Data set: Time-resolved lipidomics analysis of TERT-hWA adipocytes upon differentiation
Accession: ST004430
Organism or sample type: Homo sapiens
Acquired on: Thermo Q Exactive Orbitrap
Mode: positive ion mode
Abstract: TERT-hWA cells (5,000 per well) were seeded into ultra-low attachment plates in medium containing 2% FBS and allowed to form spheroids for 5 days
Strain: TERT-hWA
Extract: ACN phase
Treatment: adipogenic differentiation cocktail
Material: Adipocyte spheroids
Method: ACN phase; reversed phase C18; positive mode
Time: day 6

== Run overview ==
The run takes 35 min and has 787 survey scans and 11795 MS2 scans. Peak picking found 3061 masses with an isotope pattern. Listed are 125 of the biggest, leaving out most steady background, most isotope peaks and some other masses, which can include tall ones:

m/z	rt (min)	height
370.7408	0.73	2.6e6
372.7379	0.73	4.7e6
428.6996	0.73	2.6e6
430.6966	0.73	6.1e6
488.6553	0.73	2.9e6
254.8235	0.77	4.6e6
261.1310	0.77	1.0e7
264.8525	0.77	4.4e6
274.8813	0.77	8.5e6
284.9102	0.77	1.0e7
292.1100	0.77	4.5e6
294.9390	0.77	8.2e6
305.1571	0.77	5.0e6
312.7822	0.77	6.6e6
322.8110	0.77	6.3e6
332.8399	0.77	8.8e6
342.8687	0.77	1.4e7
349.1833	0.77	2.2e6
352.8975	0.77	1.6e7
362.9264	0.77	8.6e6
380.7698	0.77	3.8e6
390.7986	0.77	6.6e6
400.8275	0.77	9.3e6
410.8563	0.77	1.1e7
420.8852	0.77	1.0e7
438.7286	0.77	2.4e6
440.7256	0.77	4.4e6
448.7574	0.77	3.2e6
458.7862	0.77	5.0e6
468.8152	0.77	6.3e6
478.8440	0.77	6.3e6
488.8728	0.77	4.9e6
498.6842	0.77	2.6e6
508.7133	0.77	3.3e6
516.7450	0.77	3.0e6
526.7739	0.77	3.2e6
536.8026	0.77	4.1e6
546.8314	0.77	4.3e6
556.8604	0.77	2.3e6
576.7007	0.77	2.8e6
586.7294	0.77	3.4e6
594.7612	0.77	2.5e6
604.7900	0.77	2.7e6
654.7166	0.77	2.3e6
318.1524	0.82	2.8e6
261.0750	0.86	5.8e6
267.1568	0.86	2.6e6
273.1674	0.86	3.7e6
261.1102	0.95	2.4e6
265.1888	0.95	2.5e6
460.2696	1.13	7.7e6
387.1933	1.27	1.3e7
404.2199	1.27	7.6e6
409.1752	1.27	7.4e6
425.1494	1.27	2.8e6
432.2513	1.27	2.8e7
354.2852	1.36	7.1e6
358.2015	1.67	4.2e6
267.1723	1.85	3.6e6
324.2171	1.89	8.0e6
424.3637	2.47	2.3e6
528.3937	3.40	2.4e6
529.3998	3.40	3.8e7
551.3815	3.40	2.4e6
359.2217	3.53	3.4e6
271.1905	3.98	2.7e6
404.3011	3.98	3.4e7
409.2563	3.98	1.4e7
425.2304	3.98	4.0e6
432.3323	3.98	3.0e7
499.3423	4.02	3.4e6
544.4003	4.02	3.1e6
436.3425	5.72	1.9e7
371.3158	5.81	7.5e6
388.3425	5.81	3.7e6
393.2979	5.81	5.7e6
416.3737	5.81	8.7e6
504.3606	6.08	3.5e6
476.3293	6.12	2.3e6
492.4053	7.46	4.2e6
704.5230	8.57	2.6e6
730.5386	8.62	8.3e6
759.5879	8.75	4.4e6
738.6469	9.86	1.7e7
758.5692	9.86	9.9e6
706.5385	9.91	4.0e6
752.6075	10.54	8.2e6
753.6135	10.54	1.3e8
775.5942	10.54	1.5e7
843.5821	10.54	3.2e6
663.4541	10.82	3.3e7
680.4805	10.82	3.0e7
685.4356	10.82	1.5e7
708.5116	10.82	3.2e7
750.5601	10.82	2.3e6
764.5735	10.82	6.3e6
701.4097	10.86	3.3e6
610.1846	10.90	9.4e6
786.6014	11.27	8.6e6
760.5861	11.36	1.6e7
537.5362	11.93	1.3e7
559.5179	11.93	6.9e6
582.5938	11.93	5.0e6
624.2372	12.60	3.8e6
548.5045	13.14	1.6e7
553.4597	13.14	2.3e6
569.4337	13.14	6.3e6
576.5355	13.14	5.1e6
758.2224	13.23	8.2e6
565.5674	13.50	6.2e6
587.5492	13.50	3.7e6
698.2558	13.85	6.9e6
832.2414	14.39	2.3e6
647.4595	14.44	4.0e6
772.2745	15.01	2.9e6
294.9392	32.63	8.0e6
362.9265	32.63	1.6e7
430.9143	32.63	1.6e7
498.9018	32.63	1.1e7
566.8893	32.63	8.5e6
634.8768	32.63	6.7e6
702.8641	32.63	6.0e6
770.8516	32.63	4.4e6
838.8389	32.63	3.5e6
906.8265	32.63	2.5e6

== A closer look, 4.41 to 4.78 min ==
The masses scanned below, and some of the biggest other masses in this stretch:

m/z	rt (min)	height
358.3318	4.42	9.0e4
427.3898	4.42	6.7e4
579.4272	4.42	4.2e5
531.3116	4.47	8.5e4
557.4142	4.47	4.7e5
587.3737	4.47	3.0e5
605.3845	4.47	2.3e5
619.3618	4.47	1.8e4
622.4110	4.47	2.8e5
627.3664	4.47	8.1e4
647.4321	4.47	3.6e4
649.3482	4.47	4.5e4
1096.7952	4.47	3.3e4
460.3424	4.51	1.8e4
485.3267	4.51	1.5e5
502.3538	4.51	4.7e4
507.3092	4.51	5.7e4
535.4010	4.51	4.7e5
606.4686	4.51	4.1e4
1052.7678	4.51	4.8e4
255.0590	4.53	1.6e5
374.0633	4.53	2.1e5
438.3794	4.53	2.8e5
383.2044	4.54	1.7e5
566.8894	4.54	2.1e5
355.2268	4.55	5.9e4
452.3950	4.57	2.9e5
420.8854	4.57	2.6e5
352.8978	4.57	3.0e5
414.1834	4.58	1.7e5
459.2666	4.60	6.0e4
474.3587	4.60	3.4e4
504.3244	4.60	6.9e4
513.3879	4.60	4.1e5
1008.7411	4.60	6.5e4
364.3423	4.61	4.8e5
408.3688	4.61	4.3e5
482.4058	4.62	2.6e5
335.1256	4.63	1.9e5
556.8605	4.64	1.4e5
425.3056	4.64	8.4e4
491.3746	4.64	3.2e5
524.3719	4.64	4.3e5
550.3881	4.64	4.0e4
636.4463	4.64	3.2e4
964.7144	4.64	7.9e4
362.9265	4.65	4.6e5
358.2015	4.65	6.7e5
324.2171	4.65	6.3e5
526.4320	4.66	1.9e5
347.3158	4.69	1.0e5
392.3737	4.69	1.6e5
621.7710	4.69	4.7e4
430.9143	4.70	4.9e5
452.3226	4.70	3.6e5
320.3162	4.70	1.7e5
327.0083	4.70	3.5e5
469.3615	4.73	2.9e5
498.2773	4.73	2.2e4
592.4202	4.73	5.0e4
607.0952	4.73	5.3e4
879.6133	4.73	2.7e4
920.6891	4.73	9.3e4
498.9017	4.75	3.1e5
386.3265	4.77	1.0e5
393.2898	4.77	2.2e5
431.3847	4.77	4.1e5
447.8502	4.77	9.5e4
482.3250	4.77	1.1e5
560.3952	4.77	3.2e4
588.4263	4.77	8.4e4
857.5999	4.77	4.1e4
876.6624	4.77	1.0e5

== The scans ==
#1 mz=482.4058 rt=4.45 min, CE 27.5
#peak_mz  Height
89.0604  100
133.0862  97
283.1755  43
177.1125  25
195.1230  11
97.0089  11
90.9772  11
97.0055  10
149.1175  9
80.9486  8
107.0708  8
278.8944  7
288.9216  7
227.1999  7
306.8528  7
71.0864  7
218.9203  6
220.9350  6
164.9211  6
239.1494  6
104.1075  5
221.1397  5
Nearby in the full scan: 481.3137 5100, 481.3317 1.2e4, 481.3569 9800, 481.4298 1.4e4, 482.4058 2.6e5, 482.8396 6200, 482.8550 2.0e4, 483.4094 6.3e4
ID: C25H56NO7+; most likely C25H52O7 as [M+NH4]+. No structure assigned. Confidence 0.88. Likely class: Organooxygen compounds.
Fragment ions: 71.0864 = C5H11+; 107.0708 = C4H11O3+; 149.1175 = C7H17O3+; 195.1230 = C8H19O5+; 239.1494 = C10H23O6+; 283.1755 = C12H27O7+
Possible structures for C25H52O7 [M+NH4]+ (probability): CCCCCCCCCCCCCOCCOCCOCCOCCOCCOCCO (27%); CCCCCCCCCCCC(C)OCCOCCOCCOCCOCCOCCO (in silico) (8%); something else (65%)

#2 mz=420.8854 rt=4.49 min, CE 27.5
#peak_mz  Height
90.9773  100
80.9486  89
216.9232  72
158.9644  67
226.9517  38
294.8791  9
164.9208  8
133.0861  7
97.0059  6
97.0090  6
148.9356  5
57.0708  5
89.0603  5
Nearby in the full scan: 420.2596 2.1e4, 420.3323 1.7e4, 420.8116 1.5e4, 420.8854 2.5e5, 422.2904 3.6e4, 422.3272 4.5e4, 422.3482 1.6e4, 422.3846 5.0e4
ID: Likely inorganic or metal-containing ion. Confidence 0.80.

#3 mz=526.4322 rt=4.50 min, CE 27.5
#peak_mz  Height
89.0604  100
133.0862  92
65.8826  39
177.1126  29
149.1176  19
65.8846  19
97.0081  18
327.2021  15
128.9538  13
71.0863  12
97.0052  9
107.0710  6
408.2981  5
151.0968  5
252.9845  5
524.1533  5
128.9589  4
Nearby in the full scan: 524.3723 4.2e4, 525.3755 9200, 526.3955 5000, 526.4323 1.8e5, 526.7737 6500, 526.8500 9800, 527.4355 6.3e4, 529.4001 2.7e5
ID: C27H60NO8+; most likely C27H56O8 as [M+NH4]+. No structure assigned. Confidence 0.89. Likely class: Organooxygen compounds.
Fragment ions: 71.0863 = C5H11+; 107.0710 = C4H11O3+; 149.1176 = C7H17O3+; 151.0968 = C6H15O4+; 327.2021 = C14H31O8+
Possible structures for C27H56O8 [M+NH4]+ (probability): CCCCCCCCCCCCCOCCOCCOCCOCCOCCOCCOCCO (27%); CC(C)CCCCCCCCCCOCCOCCOCCOCCOCCOCCOCCO (7%); CCCCCCCCCCCC(C)OCCOCCOCCOCCOCCOCCOCCO (in silico) (4%); something else (62%)

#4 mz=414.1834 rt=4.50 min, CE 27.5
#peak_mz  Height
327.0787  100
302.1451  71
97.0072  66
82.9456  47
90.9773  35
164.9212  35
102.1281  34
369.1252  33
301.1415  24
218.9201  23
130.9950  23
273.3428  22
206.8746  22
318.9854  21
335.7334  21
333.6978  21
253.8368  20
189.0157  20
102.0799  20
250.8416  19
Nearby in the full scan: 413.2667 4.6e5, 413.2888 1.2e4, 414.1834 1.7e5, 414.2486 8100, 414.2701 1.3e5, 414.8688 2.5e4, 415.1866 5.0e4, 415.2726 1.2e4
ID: Neutral losses: C2H7N to 369.1252. Fragments with one fitting formula: 102.1281 C6H16N+.

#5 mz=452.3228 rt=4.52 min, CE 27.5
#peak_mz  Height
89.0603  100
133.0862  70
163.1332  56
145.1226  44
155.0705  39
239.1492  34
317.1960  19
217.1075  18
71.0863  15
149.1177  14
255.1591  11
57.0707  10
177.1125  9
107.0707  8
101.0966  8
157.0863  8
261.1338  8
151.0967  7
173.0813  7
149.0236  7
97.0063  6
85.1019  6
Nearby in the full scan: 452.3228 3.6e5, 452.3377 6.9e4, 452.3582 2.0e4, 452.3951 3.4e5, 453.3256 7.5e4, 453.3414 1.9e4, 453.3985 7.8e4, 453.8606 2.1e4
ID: [M+NH4]+ of C22H42O8, probably Bis[2-(2-butoxyethoxy)ethyl] hexandioate, CCCCOCCOCCOC(=O)CCCCC(=O)OCCOCCOCCCC. Confidence 0.72. The spectrum may be mixed.
Fragment ions: 57.0707 = C4H9+ (piece *CCCC); 71.0863 = C5H11+; 85.1019 = C6H13+; 89.0603 = C4H9O2+; 101.0966 = C6H13O+ (piece *CCOCCCC); 107.0707 = C4H11O3+; 133.0862 = C6H13O3+; 145.1226 = C8H17O2+ (piece *CCOCCOCCCC); 149.0236 = C8H5O3+; 149.1177 = C7H17O3+; 151.0967 = C6H15O4+; 155.0705 = C8H11O3+; 157.0863 = C8H13O3+; 163.1332 = C8H19O3+ (piece *OCCOCCOCCCC); 173.0813 = C8H13O4+; 177.1125 = C8H17O4+; 217.1075 = C10H17O5+; 239.1492 = C10H23O6+
Possible structures for C22H42O8 [M+NH4]+ (probability): Bis[2-(2-butoxyethoxy)ethyl] hexandioate, CCCCOCCOCCOC(=O)CCCCC(=O)OCCOCCOCCCC (72%); something else (28%)

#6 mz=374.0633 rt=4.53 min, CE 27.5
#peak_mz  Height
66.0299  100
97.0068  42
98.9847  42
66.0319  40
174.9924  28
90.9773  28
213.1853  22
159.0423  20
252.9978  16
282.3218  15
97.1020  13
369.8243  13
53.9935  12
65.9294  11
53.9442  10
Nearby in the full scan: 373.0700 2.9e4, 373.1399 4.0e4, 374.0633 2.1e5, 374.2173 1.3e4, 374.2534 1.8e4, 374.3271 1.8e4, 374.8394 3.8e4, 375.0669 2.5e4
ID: Likely inorganic or metal-containing ion. This scan alone may not settle the call. Confidence 0.78.

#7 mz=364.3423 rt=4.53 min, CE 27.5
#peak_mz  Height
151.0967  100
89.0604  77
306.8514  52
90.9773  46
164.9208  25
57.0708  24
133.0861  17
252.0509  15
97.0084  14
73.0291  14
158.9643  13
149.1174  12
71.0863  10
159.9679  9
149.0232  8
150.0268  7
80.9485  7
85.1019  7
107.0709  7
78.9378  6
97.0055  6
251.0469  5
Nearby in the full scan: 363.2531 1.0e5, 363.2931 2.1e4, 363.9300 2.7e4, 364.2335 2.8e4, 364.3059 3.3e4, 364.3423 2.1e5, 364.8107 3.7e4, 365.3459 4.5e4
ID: [M+NH4]+ of C20H42O4; a weak lead is 2-[2-(2-tetradecoxyethoxy)ethoxy]ethanol, CCCCCCCCCCCCCCOCCOCCOCCO or something close to it. Confidence 0.60.
Fragment ions: 57.0708 = C4H9+; 71.0863 = C5H11+; 73.0291 = C3H5O2+; 85.1019 = C6H13+; 107.0709 = C4H11O3+; 149.1174 = C7H17O3+; 151.0967 = C6H15O4+

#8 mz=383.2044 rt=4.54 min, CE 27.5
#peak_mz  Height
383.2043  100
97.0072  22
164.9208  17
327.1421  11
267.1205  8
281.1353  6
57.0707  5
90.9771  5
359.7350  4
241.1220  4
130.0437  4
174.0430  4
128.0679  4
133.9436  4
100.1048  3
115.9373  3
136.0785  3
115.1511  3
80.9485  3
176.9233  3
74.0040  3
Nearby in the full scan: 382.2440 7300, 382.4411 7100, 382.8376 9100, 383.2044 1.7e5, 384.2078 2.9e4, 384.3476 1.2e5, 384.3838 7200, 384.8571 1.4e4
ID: Tentative composition C18H32NaO7+.

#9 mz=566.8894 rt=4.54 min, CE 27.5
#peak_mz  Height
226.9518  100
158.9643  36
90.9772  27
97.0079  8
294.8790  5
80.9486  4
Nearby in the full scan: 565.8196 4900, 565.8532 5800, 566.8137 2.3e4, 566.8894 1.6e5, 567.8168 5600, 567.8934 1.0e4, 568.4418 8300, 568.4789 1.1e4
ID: Likely salt cluster ion. Confidence 0.80.

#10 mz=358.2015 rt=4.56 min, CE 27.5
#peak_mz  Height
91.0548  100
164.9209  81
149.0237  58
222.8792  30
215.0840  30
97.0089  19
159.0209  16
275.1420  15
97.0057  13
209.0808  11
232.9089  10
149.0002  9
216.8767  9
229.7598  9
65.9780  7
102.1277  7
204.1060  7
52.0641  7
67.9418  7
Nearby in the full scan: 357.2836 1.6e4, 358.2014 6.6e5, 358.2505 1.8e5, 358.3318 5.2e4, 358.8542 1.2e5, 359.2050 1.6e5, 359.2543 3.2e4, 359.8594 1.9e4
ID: Tentative composition C21H28NO4+. This spectrum alone may not be enough to confirm it.

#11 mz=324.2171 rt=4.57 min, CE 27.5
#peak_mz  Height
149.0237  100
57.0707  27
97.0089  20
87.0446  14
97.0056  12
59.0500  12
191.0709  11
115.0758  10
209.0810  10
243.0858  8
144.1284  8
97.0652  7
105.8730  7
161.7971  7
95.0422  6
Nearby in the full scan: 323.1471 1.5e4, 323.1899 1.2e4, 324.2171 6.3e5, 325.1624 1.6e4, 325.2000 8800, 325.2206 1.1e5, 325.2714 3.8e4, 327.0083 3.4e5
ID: C18H30NO4+; most likely C18H26O4 as [M+NH4]+. No structure assigned. Confidence 0.71. Likely class: Benzene and substituted derivatives.
Fragment ions: 57.0707 = C4H9+; 59.0500 = C3H7O+; 87.0446 = C4H7O2+; 97.0652 = C6H9O+; 115.0758 = C6H11O2+; 149.0237 = C8H5O3+; 209.0810 = C11H13O4+
Possible structures for C18H26O4 [M+NH4]+ (probability): 2-O-heptyl 1-O-propyl benzene-1,2-dicarboxylate, CCCCCCCOC(=O)c1ccccc1C(=O)OCCC (16%); CCCOC(=O)c1ccccc1C(=O)OC(C(C)C)C(C)C (6%); 4-O-heptyl 1-O-propyl benzene-1,4-dicarboxylate, CCCCCCCOC(=O)c1ccc(C(=O)OCCC)cc1 (5%); 3-O-heptyl 1-O-propyl benzene-1,3-dicarboxylate, CCCCCCCOC(=O)c1cccc(C(=O)OCCC)c1 (3%); something else (70%)

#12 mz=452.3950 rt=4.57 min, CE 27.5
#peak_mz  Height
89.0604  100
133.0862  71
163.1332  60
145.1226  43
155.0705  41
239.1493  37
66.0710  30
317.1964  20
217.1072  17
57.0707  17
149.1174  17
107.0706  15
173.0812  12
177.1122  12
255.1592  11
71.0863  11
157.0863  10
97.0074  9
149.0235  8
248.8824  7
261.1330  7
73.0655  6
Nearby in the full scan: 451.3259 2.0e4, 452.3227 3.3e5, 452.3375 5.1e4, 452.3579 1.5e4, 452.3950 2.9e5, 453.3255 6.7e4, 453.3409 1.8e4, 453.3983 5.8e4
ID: C24H54NO6+; most likely C24H50O6 as [M+NH4]+. No structure assigned. Confidence 0.79. The spectrum may be mixed.
Fragment ions: 57.0707 = C4H9+; 71.0863 = C5H11+; 73.0655 = C4H9O+; 107.0706 = C4H11O3+; 145.1226 = C8H17O2+; 149.1174 = C7H17O3+; 155.0705 = C8H11O3+; 157.0863 = C8H13O3+; 163.1332 = C8H19O3+; 173.0812 = C8H13O4+; 239.1493 = C10H23O6+
Possible structures for C24H50O6 [M+NH4]+ (probability): CCCCCCCCCCCCCCOCCOCCOCCOCCOCCO (19%); CCCCCCCCCCOCCOCCOCCOCCOCCOCCCC (9%); something else (72%)

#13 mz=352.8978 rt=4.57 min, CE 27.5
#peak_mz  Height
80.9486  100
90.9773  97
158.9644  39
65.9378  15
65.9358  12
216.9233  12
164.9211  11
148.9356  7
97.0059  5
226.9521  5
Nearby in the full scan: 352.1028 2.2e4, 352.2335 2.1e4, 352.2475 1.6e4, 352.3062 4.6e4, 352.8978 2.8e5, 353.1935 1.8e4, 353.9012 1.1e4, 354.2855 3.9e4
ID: Likely inorganic or metal-containing ion. Confidence 0.80.

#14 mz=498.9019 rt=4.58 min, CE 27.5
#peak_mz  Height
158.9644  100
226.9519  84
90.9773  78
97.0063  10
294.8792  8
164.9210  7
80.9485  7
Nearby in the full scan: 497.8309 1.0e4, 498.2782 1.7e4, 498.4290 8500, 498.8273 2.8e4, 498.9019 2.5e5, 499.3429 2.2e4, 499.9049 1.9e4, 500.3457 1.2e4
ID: Likely salt cluster ion. Confidence 0.96.

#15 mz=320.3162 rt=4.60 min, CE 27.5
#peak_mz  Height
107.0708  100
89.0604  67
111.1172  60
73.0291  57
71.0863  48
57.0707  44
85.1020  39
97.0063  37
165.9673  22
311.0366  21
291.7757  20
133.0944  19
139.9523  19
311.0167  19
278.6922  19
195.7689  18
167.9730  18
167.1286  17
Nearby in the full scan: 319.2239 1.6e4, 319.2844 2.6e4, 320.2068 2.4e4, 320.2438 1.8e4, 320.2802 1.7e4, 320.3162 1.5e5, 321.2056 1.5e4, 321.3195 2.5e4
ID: [M+NH4]+ of C18H38O3; a weak lead is 2-(2-tetradecoxyethoxy)ethanol, CCCCCCCCCCCCCCOCCOCCO or something close to it. Confidence 0.53.
Fragment ions: 57.0707 = C4H9+; 71.0863 = C5H11+; 73.0291 = C3H5O2+; 85.1020 = C6H13+; 107.0708 = C4H11O3+; 111.1172 = C8H15+

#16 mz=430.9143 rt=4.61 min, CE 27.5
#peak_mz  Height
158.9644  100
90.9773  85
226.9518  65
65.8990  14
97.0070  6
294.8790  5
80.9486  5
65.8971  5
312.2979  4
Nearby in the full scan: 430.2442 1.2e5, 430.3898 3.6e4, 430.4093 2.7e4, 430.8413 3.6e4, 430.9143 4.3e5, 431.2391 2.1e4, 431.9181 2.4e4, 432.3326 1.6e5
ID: Likely salt cluster ion. Confidence 0.84.

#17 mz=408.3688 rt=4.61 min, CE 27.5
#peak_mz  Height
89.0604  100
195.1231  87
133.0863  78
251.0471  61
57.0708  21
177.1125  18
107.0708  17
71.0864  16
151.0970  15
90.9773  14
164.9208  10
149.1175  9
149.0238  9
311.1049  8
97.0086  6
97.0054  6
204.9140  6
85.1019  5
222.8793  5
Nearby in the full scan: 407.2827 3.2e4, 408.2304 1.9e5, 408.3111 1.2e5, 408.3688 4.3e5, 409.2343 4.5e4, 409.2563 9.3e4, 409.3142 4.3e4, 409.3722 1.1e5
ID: Tentative composition C22H50NO5+. Confidence 0.64.
Fragment ions: 57.0708 = C4H9+; 71.0864 = C5H11+; 85.1019 = C6H13+; 107.0708 = C4H11O3+; 149.1175 = C7H17O3+; 151.0970 = C6H15O4+; 195.1231 = C8H19O5+
Possible structures for C22H46O5 [M+NH4]+ (probability): 2-[2-[2-(2-tetradecoxyethoxy)ethoxy]ethoxy]ethanol, CCCCCCCCCCCCCCOCCOCCOCCOCCO (39%); CCCCCCCCCCCCC(C)OCCOCCOCCOCCO (in silico) (3%); something else (58%)

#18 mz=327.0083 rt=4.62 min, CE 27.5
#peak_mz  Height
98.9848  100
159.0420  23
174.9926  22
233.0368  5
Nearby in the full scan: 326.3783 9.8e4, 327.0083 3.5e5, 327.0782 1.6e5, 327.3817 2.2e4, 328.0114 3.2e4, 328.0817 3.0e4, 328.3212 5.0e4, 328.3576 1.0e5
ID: Tentative composition C9H19Cl3O4P+.

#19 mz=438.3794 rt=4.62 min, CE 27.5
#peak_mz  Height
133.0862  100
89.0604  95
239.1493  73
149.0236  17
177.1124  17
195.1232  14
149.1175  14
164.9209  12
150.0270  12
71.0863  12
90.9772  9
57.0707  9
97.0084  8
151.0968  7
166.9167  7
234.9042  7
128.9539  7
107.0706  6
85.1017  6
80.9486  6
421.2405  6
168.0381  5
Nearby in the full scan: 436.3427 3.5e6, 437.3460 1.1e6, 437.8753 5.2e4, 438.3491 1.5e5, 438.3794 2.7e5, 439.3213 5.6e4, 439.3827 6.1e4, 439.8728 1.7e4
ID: C23H52NO6+; most likely C23H48O6 as [M+NH4]+. No structure assigned. Confidence 0.86. Likely class: Organooxygen compounds.
Fragment ions: 57.0707 = C4H9+; 71.0863 = C5H11+; 85.1017 = C6H13+; 107.0706 = C4H11O3+; 149.1175 = C7H17O3+; 151.0968 = C6H15O4+; 195.1232 = C8H19O5+; 239.1493 = C10H23O6+
Possible structures for C23H48O6 [M+NH4]+ (probability): 2-[2-[2-[2-(2-tridecoxyethoxy)ethoxy]ethoxy]ethoxy]ethanol, CCCCCCCCCCCCCOCCOCCOCCOCCOCCO (13%); CCCCCCCCCCCC(C)OCCOCCOCCOCCOCCO (in silico) (8%); CCCCCCCC(CCCCC)OCCOCCOCCOCCOCCO (3%); something else (76%)

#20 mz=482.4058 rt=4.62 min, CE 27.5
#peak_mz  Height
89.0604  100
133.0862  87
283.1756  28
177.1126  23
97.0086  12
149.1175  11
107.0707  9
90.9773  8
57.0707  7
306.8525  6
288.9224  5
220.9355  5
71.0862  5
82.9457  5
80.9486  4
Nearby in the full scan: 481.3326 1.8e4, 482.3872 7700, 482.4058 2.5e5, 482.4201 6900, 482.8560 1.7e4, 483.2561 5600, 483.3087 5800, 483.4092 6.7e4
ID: C25H56NO7+; most likely C25H52O7 as [M+NH4]+. No structure assigned. Confidence 0.89. Likely class: Organooxygen compounds.
Fragment ions: 57.0707 = C4H9+; 71.0862 = C5H11+; 107.0707 = C4H11O3+; 149.1175 = C7H17O3+; 283.1756 = C12H27O7+
Possible structures for C25H52O7 [M+NH4]+ (probability): CCCCCCCCCCCCCOCCOCCOCCOCCOCCOCCO (27%); CCCCCCCCCCCC(C)OCCOCCOCCOCCOCCOCCO (in silico) (8%); something else (65%)

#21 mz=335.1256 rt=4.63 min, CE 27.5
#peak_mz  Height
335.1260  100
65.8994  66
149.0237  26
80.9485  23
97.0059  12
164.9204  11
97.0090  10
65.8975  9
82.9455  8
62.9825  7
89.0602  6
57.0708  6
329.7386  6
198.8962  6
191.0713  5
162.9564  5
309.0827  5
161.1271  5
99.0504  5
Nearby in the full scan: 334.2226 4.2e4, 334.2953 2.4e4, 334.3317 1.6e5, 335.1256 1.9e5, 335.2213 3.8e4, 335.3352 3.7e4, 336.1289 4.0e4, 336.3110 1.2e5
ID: Ion formula C19H20NaO4+; adduct and structure open. This ion alone may not settle the call.

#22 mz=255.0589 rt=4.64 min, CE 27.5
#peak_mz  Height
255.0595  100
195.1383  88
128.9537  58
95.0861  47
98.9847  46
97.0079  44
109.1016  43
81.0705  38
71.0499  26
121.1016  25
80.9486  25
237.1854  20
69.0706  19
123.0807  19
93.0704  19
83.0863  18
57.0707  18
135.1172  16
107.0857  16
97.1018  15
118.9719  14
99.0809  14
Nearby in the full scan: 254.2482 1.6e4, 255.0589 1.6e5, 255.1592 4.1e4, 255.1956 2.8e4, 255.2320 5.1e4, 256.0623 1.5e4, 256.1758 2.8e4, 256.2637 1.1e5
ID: No annotation.

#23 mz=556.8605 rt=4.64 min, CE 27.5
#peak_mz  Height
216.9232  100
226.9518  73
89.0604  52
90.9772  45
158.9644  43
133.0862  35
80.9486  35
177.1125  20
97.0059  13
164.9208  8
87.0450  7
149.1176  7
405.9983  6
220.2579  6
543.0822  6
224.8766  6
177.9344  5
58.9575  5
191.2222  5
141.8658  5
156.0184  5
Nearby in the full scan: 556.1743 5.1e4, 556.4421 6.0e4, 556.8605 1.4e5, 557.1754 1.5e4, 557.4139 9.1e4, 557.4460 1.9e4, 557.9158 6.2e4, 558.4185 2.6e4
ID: Likely inorganic or metal-containing ion. Confidence 0.80.

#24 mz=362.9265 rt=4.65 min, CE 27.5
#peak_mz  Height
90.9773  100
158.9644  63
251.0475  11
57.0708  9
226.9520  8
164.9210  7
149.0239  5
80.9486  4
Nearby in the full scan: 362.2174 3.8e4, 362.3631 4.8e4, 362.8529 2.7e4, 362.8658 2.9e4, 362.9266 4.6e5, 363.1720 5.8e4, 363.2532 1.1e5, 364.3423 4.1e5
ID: Likely salt cluster ion. Confidence 0.94.

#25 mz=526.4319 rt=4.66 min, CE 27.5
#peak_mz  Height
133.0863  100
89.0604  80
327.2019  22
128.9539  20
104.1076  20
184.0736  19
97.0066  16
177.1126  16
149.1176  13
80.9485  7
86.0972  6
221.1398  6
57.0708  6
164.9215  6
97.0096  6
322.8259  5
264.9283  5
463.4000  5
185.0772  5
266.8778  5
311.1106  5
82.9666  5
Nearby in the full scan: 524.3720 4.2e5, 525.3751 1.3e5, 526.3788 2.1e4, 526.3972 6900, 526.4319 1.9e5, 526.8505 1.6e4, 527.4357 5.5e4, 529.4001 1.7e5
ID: C27H60NO8+; most likely C27H56O8 as [M+NH4]+. No structure assigned. Confidence 0.89. Likely class: Organooxygen compounds.
Fragment ions: 57.0708 = C4H9+; 149.1176 = C7H17O3+; 327.2019 = C14H31O8+; 463.4000 = C26H55O6+
Possible structures for C27H56O8 [M+NH4]+ (probability): CCCCCCCCCCCCCOCCOCCOCCOCCOCCOCCOCCO (27%); CC(C)CCCCCCCCCCOCCOCCOCCOCCOCCOCCOCCO (7%); CCCCCCCCCCCC(C)OCCOCCOCCOCCOCCOCCOCCO (in silico) (4%); something else (62%)

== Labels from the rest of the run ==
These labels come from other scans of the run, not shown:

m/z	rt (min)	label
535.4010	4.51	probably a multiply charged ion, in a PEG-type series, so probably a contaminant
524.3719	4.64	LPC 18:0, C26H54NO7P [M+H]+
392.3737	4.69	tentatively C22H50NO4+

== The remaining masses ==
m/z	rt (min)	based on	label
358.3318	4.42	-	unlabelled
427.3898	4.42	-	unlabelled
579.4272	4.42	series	likely a PEG-type polymer or detergent, one of a series 44.026 Da apart in neutral mass
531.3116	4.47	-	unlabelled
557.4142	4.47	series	likely a PEG-type polymer or detergent, one of a series 44.026 Da apart in neutral mass
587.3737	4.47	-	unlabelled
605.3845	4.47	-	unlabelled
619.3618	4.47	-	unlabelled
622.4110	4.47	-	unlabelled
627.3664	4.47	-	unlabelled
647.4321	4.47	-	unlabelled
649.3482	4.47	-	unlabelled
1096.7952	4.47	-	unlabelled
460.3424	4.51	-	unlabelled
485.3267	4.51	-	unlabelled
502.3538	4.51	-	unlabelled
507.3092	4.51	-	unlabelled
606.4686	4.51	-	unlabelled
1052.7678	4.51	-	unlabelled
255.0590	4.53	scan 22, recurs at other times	unlabelled (perhaps background, or a peak's tail)
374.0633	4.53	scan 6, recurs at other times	probably an inorganic or metal-containing ion (perhaps background, or a peak's tail)
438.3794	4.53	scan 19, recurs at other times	probably C23H48O6 [M+NH4]+ (perhaps background, or a peak's tail)
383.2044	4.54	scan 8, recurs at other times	tentatively C18H32NaO7+ (perhaps background, or a peak's tail)
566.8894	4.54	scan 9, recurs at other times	probably a salt cluster ion (perhaps background, or a peak's tail)
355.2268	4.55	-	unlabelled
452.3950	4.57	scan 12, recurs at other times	probably C24H50O6 [M+NH4]+ (the spectrum may be mixed) (perhaps background, or a peak's tail)
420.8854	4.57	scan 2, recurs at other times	probably an inorganic or metal-containing ion (perhaps background, or a peak's tail)
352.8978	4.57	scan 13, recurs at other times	probably an inorganic or metal-containing ion (perhaps background, or a peak's tail)
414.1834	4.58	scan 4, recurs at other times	unlabelled (perhaps background, or a peak's tail)
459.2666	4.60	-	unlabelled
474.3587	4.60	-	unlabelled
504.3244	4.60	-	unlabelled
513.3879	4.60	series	likely a PEG-type polymer or detergent, one of a series 44.026 Da apart in neutral mass
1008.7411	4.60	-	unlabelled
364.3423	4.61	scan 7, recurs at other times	tentatively 2-[2-(2-tetradecoxyethoxy)ethoxy]ethanol or an isomer, C20H42O4 [M+NH4]+, usually a lab contaminant (perhaps background, or a peak's tail)
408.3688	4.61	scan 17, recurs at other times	tentatively C22H50NO5+ (perhaps background, or a peak's tail)
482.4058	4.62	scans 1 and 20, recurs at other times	probably C25H52O7 [M+NH4]+ (perhaps background, or a peak's tail)
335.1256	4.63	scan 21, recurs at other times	probably C19H20NaO4+ (perhaps background, or a peak's tail)
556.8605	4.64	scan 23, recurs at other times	probably an inorganic or metal-containing ion (perhaps background, or a peak's tail)
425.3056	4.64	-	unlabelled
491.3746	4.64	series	likely a PEG-type polymer or detergent, one of a series 44.026 Da apart in neutral mass
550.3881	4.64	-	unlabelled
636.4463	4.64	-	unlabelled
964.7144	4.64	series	likely a PEG-type polymer or detergent, one of a series 44.026 Da apart in neutral mass
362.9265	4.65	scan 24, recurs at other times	probably a salt cluster ion (perhaps background, or a peak's tail)
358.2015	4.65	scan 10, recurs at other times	tentatively C21H28NO4+ (perhaps background, or a peak's tail)
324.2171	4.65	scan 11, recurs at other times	probably C18H26O4 [M+NH4]+ (perhaps background, or a peak's tail)
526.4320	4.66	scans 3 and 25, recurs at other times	probably C27H56O8 [M+NH4]+ (perhaps background, or a peak's tail)
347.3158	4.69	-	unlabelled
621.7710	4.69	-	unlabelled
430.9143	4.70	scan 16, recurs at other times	probably a salt cluster ion (perhaps background, or a peak's tail)
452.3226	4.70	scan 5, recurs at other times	likely Bis[2-(2-butoxyethoxy)ethyl] hexandioate, C22H42O8 [M+NH4]+ (the spectrum may be mixed), usually a lab contaminant (perhaps background, or a peak's tail)
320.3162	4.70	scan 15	tentatively 2-(2-tetradecoxyethoxy)ethanol or an isomer, C18H38O3 [M+NH4]+, usually a lab contaminant
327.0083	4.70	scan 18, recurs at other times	tentatively C9H19Cl3O4P+ (perhaps background, or a peak's tail)
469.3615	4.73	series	likely a PEG-type polymer or detergent, one of a series 44.026 Da apart in neutral mass
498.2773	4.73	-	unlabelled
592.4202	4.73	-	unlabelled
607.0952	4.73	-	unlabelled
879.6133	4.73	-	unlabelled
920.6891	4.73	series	likely a PEG-type polymer or detergent, one of a series 44.026 Da apart in neutral mass
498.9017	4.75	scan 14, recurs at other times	probably a salt cluster ion (perhaps background, or a peak's tail)
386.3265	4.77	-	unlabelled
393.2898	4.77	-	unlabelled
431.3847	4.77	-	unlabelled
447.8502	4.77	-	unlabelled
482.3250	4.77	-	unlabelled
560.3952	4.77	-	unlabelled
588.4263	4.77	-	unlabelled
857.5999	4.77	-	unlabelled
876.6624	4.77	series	likely a PEG-type polymer or detergent, one of a series 44.026 Da apart in neutral mass